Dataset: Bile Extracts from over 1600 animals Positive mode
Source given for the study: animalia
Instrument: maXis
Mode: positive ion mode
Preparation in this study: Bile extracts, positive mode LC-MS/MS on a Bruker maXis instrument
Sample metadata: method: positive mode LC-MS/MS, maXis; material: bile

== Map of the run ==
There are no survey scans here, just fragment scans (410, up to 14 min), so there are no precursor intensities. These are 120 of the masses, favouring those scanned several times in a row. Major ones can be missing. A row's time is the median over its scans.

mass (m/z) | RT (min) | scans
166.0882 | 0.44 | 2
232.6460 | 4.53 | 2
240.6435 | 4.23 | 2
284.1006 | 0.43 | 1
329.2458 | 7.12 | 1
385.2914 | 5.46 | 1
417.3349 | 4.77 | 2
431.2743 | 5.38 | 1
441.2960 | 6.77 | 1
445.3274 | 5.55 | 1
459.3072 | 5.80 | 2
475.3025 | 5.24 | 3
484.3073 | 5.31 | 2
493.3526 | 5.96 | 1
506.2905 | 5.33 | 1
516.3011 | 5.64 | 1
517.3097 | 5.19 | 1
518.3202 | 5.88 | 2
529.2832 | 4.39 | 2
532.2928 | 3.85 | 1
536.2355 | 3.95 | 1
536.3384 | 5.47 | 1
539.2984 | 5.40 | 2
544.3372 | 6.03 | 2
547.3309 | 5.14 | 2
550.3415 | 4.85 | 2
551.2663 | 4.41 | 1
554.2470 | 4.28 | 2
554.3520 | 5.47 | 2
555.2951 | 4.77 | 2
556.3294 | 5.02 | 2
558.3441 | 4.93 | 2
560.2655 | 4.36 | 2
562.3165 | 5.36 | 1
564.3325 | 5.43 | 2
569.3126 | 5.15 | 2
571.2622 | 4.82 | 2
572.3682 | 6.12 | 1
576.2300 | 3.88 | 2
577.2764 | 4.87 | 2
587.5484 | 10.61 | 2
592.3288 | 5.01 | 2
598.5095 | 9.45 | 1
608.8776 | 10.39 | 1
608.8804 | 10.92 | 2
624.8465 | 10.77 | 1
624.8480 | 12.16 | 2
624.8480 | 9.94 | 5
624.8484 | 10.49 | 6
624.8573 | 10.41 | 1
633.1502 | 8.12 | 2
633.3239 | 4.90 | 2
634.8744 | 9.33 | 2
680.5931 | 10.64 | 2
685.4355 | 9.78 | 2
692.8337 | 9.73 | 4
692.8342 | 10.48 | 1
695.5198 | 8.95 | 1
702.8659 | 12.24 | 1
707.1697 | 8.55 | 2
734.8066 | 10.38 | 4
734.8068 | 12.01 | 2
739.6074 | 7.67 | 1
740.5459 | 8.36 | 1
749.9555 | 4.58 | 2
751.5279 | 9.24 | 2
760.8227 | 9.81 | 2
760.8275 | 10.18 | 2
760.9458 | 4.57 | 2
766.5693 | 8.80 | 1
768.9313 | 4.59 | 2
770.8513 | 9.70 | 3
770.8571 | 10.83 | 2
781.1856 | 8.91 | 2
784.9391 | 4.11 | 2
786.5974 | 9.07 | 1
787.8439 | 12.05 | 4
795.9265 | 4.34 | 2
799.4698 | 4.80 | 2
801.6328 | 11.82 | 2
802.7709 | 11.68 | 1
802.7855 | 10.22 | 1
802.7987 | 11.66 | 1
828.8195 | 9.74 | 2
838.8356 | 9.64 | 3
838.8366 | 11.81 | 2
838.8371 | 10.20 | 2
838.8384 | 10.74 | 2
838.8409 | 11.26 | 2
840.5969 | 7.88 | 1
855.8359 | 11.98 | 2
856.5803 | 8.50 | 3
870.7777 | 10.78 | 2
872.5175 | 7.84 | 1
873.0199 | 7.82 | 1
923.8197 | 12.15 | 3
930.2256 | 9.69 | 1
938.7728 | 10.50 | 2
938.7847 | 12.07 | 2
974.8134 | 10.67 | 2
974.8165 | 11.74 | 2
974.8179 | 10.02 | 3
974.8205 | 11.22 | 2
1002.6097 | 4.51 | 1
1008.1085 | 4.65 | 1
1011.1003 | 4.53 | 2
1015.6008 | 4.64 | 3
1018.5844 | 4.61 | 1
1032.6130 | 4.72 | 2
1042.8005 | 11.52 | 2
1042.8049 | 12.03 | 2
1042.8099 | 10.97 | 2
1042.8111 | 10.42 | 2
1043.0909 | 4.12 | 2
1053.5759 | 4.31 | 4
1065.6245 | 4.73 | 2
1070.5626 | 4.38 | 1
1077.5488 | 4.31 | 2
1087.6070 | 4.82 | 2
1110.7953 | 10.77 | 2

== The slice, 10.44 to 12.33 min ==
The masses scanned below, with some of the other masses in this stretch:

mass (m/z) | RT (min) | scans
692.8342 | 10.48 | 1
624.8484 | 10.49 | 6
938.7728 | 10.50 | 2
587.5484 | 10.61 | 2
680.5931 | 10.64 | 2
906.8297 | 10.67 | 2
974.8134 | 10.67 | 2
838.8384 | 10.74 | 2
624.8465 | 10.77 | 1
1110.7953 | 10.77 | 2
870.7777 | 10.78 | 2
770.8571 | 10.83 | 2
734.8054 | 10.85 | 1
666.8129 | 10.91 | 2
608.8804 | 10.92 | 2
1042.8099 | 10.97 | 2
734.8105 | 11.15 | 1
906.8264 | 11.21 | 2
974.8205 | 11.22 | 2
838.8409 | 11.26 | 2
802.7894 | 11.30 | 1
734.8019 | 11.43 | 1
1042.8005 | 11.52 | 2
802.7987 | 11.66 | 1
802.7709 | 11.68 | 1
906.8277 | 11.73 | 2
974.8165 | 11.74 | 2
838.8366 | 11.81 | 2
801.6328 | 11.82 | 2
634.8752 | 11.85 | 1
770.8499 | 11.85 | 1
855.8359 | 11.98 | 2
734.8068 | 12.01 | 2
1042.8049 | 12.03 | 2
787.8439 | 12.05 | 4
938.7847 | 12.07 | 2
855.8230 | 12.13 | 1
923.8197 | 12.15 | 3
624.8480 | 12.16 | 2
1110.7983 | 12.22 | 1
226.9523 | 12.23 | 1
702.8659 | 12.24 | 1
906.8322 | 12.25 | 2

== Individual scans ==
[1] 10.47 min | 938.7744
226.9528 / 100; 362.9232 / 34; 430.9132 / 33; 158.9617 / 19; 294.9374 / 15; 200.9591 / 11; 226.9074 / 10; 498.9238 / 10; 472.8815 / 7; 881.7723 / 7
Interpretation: Tentative composition C57H105NNaO7+. Another ion of the same compound would help confirm this. Some main peaks are unassigned, so the spectrum may be mixed.

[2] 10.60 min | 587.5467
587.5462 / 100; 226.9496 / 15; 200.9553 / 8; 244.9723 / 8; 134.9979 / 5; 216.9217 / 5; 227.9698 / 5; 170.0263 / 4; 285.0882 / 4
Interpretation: Reads as inorganic or metal-containing ion. A better scan would help confirm this.

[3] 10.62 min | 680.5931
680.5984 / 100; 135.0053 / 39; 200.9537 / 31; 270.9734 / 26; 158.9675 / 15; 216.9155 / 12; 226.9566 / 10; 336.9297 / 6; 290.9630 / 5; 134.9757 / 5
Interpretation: Tentative composition C45H78NO3+. Another ion of the same compound would help confirm this. Some main peaks are unassigned, so the spectrum may be mixed.

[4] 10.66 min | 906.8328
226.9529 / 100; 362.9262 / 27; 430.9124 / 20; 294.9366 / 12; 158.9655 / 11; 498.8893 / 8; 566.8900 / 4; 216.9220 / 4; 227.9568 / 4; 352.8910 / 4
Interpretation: Likely salt cluster ion: C13H13O26Na14+. A better scan would help confirm this.

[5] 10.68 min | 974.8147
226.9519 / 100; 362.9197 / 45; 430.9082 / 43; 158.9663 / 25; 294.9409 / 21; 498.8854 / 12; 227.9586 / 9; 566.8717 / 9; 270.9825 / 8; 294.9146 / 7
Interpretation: Tentative composition C63H108NO6+. A better scan would help confirm this. Some main peaks are unassigned, so the spectrum may be mixed.

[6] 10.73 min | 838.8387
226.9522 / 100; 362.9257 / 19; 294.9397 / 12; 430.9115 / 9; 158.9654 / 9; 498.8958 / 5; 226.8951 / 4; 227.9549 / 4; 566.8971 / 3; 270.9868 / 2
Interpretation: Reads as salt cluster ion.

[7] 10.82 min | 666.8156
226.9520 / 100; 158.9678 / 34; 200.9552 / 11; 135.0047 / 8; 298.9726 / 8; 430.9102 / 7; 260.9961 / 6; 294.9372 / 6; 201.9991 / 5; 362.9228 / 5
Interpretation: Reads as inorganic or metal-containing ion.

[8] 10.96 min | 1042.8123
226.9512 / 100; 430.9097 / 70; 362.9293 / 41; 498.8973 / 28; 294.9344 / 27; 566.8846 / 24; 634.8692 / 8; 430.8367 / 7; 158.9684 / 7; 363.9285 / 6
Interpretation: Likely salt cluster ion: C15H11O26F6Na14+.

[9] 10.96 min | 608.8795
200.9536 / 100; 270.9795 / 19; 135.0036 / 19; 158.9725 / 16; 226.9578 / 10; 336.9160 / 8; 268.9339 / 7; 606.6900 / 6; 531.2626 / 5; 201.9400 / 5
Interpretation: Reads as inorganic or metal-containing ion.

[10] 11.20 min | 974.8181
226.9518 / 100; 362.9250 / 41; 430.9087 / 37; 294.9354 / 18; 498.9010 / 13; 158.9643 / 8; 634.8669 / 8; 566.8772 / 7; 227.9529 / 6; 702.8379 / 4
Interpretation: Tentative composition C63H108NO6+. A better scan would help confirm this. Some main peaks are unassigned, so the spectrum may be mixed.

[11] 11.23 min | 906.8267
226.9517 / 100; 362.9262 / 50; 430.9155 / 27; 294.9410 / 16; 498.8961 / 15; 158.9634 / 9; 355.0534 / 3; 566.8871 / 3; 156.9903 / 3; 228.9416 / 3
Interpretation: Reads as salt cluster ion.

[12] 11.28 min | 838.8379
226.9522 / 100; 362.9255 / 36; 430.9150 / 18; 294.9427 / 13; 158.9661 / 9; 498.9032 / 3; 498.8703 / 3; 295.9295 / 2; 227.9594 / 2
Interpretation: Reads as salt cluster ion.

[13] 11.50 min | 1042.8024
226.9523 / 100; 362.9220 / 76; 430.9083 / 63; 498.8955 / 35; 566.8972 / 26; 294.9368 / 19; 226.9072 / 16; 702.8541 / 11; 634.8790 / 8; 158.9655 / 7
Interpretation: Reads as salt cluster ion.

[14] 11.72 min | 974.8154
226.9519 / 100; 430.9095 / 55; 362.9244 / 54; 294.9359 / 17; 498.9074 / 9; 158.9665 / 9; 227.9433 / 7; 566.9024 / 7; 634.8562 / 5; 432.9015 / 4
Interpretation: Tentative composition C63H108NO6+. A better scan would help confirm this. Some main peaks are unassigned, so the spectrum may be mixed.

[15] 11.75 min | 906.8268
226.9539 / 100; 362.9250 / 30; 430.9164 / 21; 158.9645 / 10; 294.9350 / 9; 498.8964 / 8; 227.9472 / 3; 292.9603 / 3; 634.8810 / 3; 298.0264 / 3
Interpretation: Reads as salt cluster ion.

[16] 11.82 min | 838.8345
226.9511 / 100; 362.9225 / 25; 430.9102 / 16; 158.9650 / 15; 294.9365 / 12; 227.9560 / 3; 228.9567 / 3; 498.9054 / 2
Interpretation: Reads as salt cluster ion.

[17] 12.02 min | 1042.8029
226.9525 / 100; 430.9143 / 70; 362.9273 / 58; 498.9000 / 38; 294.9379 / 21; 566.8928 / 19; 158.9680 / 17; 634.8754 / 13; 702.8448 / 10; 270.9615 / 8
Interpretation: Reads as salt cluster ion.

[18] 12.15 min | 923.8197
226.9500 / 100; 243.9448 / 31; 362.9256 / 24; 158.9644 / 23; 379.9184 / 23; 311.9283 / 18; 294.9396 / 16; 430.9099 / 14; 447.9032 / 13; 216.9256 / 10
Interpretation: Likely salt cluster ion: C13H16NO24Na12K2+. A better scan would help confirm this.

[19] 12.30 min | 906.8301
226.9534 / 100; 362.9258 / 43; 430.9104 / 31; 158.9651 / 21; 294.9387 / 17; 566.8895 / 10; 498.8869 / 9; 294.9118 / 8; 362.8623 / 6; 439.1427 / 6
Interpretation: Reads as salt cluster ion.

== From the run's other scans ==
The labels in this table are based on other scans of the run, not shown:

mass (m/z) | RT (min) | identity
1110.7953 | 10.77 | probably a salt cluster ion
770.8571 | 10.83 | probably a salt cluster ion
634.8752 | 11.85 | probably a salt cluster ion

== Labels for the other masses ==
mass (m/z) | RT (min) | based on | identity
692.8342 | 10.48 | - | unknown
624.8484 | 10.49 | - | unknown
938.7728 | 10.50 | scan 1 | tentatively C57H105NNaO7+ (the spectrum may be mixed)
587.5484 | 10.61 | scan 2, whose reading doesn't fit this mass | unknown
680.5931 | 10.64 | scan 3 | tentatively C45H78NO3+ (the spectrum may be mixed)
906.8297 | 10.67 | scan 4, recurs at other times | probably a salt cluster ion (perhaps background, or a peak's tail)
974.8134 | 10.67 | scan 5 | tentatively C63H108NO6+ (the spectrum may be mixed)
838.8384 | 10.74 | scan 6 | probably a salt cluster ion
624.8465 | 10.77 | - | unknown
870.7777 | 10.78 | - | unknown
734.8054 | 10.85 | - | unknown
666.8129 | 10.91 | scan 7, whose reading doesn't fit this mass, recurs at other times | unknown (perhaps background, or a peak's tail)
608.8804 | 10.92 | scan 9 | probably an inorganic or metal-containing ion
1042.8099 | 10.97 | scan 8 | probably a salt cluster ion
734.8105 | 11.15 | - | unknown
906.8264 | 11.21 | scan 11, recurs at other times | probably a salt cluster ion (perhaps background, or a peak's tail)
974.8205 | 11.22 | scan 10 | tentatively C63H108NO6+ (the spectrum may be mixed)
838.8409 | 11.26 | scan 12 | probably a salt cluster ion
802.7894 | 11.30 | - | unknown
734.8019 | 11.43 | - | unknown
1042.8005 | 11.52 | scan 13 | probably a salt cluster ion
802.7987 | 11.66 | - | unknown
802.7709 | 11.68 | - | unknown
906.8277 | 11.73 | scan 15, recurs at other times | probably a salt cluster ion (perhaps background, or a peak's tail)
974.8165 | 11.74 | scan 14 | tentatively C63H108NO6+ (the spectrum may be mixed)
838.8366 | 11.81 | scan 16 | probably a salt cluster ion
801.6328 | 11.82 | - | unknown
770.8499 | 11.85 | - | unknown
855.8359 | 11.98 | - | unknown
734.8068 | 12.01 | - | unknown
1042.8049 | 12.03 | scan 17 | probably a salt cluster ion
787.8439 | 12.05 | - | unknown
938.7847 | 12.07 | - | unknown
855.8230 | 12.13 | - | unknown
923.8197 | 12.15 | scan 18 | probably a salt cluster ion
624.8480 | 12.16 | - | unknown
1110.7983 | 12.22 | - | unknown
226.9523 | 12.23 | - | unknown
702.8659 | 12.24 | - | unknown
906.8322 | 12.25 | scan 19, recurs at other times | probably a salt cluster ion (perhaps background, or a peak's tail)